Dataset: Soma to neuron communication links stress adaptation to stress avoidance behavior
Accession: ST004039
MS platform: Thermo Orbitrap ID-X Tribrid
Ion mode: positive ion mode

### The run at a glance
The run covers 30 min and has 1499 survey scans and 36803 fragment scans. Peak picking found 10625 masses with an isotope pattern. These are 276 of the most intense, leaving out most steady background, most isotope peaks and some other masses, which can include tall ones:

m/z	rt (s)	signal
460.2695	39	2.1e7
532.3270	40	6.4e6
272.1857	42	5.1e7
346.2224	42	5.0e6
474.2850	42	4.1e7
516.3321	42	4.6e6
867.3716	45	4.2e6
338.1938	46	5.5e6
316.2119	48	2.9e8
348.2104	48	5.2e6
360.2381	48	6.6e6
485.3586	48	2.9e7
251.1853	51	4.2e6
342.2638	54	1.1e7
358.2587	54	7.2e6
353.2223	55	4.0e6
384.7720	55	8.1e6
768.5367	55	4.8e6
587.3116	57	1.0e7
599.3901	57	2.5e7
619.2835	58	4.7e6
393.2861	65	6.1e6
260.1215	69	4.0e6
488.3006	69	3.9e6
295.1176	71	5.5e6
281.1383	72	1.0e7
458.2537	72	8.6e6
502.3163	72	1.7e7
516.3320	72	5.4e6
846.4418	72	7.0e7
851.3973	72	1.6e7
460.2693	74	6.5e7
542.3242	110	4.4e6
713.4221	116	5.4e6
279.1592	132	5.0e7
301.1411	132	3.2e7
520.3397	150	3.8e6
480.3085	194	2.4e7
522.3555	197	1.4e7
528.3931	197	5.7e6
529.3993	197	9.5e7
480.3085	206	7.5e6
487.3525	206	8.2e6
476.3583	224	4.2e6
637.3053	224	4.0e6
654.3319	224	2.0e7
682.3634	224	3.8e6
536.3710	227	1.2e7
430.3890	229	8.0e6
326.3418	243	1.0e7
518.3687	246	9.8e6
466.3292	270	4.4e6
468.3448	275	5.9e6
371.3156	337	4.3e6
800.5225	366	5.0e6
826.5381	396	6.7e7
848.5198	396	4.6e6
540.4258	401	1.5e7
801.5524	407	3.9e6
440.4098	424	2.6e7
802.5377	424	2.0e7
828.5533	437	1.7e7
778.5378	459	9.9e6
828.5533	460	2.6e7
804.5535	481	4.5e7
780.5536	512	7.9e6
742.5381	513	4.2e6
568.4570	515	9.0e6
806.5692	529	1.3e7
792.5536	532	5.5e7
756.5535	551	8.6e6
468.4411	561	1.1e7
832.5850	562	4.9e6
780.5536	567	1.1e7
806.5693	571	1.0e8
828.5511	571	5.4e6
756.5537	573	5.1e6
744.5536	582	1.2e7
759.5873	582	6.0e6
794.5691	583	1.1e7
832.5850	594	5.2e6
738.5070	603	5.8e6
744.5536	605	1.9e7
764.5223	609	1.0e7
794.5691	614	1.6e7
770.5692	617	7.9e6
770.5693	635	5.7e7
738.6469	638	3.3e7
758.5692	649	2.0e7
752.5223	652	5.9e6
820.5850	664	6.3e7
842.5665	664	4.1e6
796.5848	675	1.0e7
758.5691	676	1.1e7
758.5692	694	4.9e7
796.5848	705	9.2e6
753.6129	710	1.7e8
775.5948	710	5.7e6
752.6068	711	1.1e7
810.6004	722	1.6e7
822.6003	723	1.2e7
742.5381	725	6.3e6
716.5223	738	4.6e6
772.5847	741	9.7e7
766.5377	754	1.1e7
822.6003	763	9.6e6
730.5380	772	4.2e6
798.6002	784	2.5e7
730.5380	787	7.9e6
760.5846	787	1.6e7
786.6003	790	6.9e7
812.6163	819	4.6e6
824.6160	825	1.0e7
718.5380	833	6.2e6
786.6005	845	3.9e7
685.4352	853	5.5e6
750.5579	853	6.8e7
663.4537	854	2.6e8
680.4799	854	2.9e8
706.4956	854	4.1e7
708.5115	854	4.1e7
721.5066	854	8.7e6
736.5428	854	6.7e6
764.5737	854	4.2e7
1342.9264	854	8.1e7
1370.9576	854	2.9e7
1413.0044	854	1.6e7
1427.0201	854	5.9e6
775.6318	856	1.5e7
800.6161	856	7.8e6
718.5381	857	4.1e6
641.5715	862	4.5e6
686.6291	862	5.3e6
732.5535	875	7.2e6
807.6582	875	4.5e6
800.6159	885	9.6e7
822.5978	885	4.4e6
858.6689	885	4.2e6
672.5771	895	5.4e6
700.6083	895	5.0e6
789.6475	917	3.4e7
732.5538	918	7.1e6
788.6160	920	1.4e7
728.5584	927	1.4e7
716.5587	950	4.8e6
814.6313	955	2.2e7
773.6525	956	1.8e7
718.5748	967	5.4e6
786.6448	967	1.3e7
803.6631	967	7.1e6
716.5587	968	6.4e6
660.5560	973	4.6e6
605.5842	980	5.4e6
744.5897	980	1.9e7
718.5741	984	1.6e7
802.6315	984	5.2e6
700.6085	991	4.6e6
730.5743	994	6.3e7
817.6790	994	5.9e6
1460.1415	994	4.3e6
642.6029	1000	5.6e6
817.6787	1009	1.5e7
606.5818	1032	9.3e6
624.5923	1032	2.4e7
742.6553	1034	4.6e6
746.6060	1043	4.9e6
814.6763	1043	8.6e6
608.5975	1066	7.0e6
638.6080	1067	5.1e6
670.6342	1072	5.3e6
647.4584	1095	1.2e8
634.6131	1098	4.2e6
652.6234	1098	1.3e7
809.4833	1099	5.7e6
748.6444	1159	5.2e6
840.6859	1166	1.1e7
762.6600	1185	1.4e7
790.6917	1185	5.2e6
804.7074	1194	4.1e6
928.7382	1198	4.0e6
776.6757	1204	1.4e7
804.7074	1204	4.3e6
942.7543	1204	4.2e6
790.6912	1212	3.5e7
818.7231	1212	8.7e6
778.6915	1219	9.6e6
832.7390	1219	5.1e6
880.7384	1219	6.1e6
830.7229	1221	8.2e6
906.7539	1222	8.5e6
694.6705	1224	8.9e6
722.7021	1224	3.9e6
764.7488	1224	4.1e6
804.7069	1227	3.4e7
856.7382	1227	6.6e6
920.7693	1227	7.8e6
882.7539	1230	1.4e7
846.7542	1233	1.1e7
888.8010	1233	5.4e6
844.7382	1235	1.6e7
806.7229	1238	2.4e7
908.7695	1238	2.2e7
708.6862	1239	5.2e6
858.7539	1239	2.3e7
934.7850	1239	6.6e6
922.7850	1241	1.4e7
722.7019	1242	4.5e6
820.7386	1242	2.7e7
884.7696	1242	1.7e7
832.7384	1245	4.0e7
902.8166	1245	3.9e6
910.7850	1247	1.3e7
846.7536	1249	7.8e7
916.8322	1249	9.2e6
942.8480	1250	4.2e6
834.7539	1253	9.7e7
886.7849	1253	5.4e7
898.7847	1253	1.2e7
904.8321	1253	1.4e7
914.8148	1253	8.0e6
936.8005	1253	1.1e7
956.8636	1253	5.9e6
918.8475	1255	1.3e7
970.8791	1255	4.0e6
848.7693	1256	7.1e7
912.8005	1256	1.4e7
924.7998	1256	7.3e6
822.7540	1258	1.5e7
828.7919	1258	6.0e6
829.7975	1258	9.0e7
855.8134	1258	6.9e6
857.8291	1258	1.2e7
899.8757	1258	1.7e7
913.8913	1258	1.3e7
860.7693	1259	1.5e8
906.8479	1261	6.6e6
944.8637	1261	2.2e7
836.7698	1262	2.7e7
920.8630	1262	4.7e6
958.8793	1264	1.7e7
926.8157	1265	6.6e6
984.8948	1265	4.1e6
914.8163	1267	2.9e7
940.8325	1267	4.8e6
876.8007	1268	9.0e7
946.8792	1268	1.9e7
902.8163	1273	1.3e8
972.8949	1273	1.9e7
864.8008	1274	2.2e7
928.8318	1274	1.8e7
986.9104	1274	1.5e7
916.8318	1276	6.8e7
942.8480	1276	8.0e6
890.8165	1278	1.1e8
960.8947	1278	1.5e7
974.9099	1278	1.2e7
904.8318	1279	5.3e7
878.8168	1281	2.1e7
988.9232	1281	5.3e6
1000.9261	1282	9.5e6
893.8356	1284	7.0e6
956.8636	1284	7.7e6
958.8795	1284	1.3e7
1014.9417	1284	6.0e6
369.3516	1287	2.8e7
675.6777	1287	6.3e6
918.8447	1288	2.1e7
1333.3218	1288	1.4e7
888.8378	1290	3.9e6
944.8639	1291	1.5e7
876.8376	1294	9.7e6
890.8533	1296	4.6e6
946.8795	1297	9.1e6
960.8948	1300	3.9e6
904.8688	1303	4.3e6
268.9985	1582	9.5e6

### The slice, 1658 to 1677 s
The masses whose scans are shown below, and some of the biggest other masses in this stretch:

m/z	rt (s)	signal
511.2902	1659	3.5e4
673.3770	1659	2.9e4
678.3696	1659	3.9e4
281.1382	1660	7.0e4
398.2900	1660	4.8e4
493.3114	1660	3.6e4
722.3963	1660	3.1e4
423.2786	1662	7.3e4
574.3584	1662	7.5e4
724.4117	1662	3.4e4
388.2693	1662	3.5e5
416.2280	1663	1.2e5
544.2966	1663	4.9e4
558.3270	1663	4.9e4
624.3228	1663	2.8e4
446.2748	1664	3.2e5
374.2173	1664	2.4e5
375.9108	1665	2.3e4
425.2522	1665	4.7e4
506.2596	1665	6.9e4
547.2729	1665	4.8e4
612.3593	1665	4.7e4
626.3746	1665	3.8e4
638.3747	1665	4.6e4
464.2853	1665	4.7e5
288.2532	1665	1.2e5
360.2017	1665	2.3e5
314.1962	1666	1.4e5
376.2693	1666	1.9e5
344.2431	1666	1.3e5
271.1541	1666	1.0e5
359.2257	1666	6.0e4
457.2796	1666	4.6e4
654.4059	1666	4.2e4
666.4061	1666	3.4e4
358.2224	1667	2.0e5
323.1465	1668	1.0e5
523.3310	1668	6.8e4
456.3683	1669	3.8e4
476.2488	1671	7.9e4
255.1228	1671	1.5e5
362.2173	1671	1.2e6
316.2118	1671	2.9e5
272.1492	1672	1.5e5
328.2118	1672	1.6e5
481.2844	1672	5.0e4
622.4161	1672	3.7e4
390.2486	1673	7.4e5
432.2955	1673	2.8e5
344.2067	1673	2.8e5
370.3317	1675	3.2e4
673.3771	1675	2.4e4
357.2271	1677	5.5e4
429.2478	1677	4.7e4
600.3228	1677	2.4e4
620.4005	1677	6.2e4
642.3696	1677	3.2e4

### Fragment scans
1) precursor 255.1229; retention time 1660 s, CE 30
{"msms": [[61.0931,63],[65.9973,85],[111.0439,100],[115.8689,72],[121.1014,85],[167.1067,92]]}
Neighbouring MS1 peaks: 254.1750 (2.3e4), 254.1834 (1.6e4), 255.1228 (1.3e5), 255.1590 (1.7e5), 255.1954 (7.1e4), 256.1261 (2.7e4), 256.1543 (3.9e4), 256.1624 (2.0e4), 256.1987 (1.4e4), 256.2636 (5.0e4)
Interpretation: The ion is C13H19O5+. This ion alone may not settle the call.
Annotated peaks:
167.1067 C10H15O2+ (loss of C3H4O3)
121.1014 C9H13+
111.0439 C6H7O2+

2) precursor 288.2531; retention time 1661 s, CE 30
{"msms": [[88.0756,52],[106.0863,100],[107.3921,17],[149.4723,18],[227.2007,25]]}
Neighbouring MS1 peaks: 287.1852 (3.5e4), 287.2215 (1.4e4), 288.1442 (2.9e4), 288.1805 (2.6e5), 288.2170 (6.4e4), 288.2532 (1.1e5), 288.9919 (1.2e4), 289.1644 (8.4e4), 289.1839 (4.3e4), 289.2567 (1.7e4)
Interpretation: Lauryl diethanolamide, CCCCCCCCCCCC(=O)N(CCO)CCO or a close isomer (C16H33NO3, [M+H]+). Class: Fatty Acyls. The spectrum may be mixed.
Ranked candidates for C16H33NO3 [M+H]+:
Lauryl diethanolamide, CCCCCCCCCCCC(=O)N(CCO)CCO: 16%
not listed: 84%
Annotated peaks:
227.2007 C14H27O2+ (loss of C2H7NO)
106.0863 C4H12NO2+
88.0756 C4H10NO+

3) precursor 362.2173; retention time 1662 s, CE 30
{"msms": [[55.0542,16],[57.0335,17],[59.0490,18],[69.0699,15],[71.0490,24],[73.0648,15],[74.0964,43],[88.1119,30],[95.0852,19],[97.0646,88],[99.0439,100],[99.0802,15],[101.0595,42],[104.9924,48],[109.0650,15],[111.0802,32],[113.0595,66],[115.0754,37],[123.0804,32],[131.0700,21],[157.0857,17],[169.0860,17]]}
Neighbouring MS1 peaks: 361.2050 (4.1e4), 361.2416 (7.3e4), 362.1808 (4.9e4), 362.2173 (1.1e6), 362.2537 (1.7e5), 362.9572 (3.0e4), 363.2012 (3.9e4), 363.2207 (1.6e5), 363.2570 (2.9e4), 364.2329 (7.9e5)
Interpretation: Best ion formula, uncertain: C17H32NO7+.
Annotated peaks:
169.0860 C9H13O3+
157.0857 C8H13O3+
131.0700 C6H11O3+
123.0804 C8H11O+
115.0754 C6H11O2+
113.0595 C6H9O2+
111.0802 C7H11O+
109.0650 C7H9O+
101.0595 C5H9O2+
99.0802 C6H11O+
99.0439 C5H7O2+
97.0646 C6H9O+
95.0852 C7H11+
73.0648 C4H9O+
71.0490 C4H7O+
69.0699 C5H9+
59.0490 C3H7O+
57.0335 C3H5O+
55.0542 C4H7+

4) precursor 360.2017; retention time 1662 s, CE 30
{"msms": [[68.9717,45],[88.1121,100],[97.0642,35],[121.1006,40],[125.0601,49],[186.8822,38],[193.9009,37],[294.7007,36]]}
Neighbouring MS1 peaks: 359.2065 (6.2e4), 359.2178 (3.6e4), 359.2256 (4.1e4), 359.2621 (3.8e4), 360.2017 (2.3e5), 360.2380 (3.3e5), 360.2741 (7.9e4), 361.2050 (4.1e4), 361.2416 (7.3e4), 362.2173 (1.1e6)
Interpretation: Best ion formula, uncertain: C17H30NO7+. This scan alone may not settle the call. The spectrum may be mixed.
Annotated peaks:
125.0601 C7H9O2+
121.1006 C9H13+
97.0642 C6H9O+
88.1121 C5H14N+

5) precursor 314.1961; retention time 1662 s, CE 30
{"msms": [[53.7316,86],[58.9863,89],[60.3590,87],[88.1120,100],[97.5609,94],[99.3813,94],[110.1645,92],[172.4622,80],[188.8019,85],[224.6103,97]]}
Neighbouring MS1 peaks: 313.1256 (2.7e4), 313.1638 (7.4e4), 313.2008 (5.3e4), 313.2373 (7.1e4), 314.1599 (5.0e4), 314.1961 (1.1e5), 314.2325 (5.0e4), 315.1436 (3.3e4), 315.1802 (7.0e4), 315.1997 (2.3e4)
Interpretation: Best ion formula, uncertain: C16H28NO5+. This ion alone may not settle the call. Much of the strong signal is not assigned to this ion. The spectrum may be mixed.

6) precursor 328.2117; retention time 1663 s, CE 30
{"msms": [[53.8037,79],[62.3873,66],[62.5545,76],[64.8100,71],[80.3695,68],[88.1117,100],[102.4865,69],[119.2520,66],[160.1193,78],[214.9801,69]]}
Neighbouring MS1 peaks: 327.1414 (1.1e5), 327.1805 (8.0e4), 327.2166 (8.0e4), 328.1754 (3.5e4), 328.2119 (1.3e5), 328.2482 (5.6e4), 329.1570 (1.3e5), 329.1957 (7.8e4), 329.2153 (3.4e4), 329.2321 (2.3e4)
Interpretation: The ion is C17H30NO5+. This scan alone may not settle the call. Much of the strong signal is not assigned to this ion. The spectrum may be mixed.

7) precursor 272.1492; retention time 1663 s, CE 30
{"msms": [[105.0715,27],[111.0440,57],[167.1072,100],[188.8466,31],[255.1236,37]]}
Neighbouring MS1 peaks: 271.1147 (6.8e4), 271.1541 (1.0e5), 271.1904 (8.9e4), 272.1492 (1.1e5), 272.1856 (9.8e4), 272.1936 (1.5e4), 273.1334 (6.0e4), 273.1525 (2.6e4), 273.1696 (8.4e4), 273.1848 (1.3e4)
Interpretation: Best ion formula, uncertain: C13H22NO5+.
Annotated peaks:
167.1072 C10H15O2+
111.0440 C6H7O2+

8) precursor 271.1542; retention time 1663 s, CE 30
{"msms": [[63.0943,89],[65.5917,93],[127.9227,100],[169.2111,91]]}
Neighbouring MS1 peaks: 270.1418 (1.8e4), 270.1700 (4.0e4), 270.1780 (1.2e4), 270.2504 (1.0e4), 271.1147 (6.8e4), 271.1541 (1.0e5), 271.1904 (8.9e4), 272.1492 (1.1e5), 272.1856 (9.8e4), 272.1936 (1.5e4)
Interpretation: Best ion formula, uncertain: C14H23O5+. This scan alone may not settle the call. Much of the strong signal is not assigned to this ion. The spectrum may be mixed.

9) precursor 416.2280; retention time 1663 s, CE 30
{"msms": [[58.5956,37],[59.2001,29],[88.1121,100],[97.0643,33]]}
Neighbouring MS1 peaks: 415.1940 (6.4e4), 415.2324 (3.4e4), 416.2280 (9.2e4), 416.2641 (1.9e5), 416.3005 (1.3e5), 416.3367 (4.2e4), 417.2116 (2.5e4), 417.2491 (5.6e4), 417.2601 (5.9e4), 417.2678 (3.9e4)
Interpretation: Best ion formula, uncertain: C20H34NO8+. This ion alone may not settle the call. The spectrum may be mixed.
Annotated peaks:
97.0643 C6H9O+
88.1121 C5H14N+

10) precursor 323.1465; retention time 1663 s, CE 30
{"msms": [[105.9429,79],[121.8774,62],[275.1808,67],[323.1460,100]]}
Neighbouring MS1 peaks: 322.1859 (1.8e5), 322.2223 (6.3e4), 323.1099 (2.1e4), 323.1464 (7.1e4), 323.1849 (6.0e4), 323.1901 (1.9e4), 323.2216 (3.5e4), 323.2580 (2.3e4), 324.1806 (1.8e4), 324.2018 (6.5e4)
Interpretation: Best ion formula, uncertain: C15H24NaO6+. This scan alone may not settle the call. Much of the strong signal is not assigned to this ion. The spectrum may be mixed.

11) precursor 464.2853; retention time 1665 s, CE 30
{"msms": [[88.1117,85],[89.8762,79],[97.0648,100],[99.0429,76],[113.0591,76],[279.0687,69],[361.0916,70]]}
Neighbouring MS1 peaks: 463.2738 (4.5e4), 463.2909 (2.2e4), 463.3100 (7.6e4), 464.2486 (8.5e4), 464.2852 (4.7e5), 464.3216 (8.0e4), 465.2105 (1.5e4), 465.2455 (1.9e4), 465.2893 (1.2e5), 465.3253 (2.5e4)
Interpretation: Best ion formula, uncertain: C22H42NO9+. This scan alone may not settle the call.

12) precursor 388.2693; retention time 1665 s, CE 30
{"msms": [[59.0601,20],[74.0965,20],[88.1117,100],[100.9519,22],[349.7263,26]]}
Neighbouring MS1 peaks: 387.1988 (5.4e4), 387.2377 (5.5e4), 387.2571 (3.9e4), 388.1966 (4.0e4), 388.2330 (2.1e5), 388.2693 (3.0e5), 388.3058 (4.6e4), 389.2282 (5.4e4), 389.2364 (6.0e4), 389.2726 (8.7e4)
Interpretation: Best ion formula, uncertain: C20H38NO6+. This scan alone may not settle the call. The spectrum may be mixed.
Annotated peaks:
88.1117 C5H14N+
74.0965 C4H12N+

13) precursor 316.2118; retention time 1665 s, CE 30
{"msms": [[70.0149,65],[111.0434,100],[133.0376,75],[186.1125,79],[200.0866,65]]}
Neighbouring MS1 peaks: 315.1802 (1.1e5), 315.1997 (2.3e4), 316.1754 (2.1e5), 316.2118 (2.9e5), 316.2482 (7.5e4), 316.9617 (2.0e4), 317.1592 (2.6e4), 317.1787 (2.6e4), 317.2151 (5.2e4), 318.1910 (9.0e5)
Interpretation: Best ion formula, uncertain: C16H30NO5+. The spectrum may be mixed.
Annotated peaks:
186.1125 C9H16NO3+
111.0434 C6H7O2+

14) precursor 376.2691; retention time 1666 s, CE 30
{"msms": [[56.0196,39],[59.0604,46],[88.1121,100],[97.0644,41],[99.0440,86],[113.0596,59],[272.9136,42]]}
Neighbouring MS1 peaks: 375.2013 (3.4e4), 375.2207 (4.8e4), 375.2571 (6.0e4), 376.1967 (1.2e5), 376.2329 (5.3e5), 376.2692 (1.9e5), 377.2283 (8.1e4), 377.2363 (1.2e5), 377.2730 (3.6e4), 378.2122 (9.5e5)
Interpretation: Best ion formula, uncertain: C19H38NO6+. This scan alone may not settle the call. The spectrum may be mixed.
Annotated peaks:
113.0596 C6H9O2+
99.0440 C5H7O2+
97.0644 C6H9O+
88.1121 C5H14N+

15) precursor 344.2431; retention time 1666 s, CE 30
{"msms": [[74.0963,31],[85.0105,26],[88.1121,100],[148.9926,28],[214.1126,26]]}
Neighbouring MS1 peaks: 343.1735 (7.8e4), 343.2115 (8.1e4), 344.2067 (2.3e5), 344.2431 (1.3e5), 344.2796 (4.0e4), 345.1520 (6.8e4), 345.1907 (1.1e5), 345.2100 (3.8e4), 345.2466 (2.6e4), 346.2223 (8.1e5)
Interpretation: Best ion formula, uncertain: C18H34NO5+. The spectrum may be mixed.
Annotated peaks:
88.1121 C5H14N+
74.0963 C4H12N+

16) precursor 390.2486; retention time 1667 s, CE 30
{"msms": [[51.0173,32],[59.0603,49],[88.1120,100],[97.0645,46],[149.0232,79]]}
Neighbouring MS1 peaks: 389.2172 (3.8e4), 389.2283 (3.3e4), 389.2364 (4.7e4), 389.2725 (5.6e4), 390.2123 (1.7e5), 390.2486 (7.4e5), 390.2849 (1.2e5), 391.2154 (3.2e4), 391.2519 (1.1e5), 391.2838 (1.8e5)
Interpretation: Best ion formula, uncertain: C19H36NO7+. This scan alone may not settle the call.
Annotated peaks:
149.0232 C8H5O3+
97.0645 C6H9O+
88.1120 C5H14N+

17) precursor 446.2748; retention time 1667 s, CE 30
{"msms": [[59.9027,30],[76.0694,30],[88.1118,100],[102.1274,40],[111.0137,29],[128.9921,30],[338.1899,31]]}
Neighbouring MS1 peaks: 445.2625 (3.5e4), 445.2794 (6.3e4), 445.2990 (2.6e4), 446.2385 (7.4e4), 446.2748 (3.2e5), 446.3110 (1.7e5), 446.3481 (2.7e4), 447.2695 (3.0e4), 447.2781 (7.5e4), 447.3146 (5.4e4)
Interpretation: Best ion formula, uncertain: C22H40NO8+. This ion alone may not settle the call. Much of the strong signal is not assigned to this ion.

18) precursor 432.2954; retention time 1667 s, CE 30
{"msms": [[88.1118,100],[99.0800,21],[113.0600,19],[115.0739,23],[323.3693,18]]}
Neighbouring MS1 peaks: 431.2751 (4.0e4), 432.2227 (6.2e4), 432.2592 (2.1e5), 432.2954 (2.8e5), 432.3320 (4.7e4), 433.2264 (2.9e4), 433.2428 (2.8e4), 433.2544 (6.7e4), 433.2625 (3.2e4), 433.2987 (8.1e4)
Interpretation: Best ion formula, uncertain: C22H42NO7+. This scan alone may not settle the call. The spectrum may be mixed.
Annotated peaks:
113.0600 C6H9O2+
99.0800 C6H11O+
88.1118 C5H14N+

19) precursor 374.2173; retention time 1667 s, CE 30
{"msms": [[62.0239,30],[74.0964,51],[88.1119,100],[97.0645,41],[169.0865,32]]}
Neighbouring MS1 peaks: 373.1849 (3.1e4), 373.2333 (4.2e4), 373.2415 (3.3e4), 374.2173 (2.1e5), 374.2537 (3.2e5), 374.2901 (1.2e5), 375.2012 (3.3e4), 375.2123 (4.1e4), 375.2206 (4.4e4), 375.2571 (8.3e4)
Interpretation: Best ion formula, uncertain: C18H32NO7+. The spectrum may be mixed.
Annotated peaks:
169.0865 C9H13O3+
97.0645 C6H9O+
88.1119 C5H14N+
74.0964 C4H12N+
62.0239 CH4NO2+

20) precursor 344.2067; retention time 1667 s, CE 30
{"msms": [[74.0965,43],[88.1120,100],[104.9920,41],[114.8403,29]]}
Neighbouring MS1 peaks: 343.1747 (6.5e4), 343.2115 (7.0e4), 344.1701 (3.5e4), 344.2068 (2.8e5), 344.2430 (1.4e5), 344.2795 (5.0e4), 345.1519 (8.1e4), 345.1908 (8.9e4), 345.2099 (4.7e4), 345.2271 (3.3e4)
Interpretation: Best ion formula, uncertain: C17H30NO6+. This scan alone may not settle the call. The spectrum may be mixed.
Annotated peaks:
88.1120 C5H14N+
74.0965 C4H12N+

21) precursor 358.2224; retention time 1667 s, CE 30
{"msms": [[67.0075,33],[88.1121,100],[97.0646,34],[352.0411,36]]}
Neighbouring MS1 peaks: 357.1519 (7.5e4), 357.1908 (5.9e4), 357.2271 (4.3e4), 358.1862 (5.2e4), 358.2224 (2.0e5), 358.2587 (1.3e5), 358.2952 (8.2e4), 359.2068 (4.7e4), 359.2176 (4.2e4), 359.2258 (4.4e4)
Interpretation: Best ion formula, uncertain: C18H32NO6+. This scan alone may not settle the call. The spectrum may be mixed.
Annotated peaks:
97.0646 C6H9O+
88.1121 C5H14N+

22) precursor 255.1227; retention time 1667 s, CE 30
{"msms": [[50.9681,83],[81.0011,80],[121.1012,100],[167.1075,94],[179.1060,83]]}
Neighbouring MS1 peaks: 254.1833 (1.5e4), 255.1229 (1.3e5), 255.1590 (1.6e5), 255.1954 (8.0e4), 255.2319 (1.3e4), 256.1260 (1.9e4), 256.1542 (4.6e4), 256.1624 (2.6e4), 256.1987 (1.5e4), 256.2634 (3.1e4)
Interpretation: Best ion formula, uncertain: C13H19O5+. This scan alone may not settle the call. The spectrum may be mixed.

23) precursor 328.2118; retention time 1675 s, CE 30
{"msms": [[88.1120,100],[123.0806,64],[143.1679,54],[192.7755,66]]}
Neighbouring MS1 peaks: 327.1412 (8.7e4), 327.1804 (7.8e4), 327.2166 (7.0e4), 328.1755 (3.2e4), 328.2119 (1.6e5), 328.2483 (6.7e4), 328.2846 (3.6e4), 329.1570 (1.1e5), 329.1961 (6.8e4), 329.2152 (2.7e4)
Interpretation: The ion is C17H30NO5+.
Annotated peaks:
123.0806 C8H11O+
88.1120 C5H14N+

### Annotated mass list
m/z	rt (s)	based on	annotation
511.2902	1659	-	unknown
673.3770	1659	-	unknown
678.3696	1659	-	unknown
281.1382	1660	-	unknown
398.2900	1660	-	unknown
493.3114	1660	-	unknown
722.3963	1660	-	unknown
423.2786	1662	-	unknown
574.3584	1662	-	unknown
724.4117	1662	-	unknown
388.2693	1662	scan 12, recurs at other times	tentatively C20H38NO6+ (the spectrum may be mixed) (perhaps background, or a peak's tail)
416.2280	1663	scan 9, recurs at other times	tentatively C20H34NO8+ (the spectrum may be mixed) (perhaps background, or a peak's tail)
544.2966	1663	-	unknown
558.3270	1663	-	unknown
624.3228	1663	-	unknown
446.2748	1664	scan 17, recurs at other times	tentatively C22H40NO8+ (the spectrum may be mixed) (perhaps background, or a peak's tail)
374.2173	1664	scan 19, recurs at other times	tentatively C18H32NO7+ (the spectrum may be mixed) (perhaps background, or a peak's tail)
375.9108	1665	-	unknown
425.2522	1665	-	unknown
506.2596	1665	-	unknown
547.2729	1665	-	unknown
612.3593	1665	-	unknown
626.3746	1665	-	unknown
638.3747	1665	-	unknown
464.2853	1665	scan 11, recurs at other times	tentatively C22H42NO9+ (perhaps background, or a peak's tail)
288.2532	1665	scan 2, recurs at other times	Lauryl diethanolamide or an isomer, C16H33NO3 [M+H]+ (the spectrum may be mixed), usually a lab contaminant (perhaps background, or a peak's tail)
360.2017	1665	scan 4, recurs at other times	tentatively C17H30NO7+ (the spectrum may be mixed) (perhaps background, or a peak's tail)
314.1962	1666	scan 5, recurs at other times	tentatively C16H28NO5+ (the spectrum may be mixed) (perhaps background, or a peak's tail)
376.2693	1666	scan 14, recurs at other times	tentatively C19H38NO6+ (the spectrum may be mixed) (perhaps background, or a peak's tail)
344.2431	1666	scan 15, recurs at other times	tentatively C18H34NO5+ (the spectrum may be mixed) (perhaps background, or a peak's tail)
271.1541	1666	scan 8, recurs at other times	tentatively C14H23O5+ (the spectrum may be mixed) (perhaps background, or a peak's tail)
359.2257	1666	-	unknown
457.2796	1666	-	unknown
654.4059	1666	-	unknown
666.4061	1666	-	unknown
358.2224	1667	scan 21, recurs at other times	tentatively C18H32NO6+ (the spectrum may be mixed) (perhaps background, or a peak's tail)
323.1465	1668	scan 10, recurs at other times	tentatively C15H24NaO6+ (the spectrum may be mixed) (perhaps background, or a peak's tail)
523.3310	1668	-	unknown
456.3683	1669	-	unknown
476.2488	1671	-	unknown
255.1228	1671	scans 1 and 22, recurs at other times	probably C13H19O5+ (perhaps background, or a peak's tail)
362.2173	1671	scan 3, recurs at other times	tentatively C17H32NO7+ (perhaps background, or a peak's tail)
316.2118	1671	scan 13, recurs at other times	tentatively C16H30NO5+ (the spectrum may be mixed) (perhaps background, or a peak's tail)
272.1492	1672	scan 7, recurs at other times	tentatively C13H22NO5+ (perhaps background, or a peak's tail)
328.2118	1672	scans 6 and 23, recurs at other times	probably C17H30NO5+ (the spectrum may be mixed) (perhaps background, or a peak's tail)
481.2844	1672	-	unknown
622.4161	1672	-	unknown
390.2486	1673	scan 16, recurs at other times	tentatively C19H36NO7+ (perhaps background, or a peak's tail)
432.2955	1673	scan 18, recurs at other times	tentatively C22H42NO7+ (the spectrum may be mixed) (perhaps background, or a peak's tail)
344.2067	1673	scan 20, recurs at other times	tentatively C17H30NO6+ (the spectrum may be mixed) (perhaps background, or a peak's tail)
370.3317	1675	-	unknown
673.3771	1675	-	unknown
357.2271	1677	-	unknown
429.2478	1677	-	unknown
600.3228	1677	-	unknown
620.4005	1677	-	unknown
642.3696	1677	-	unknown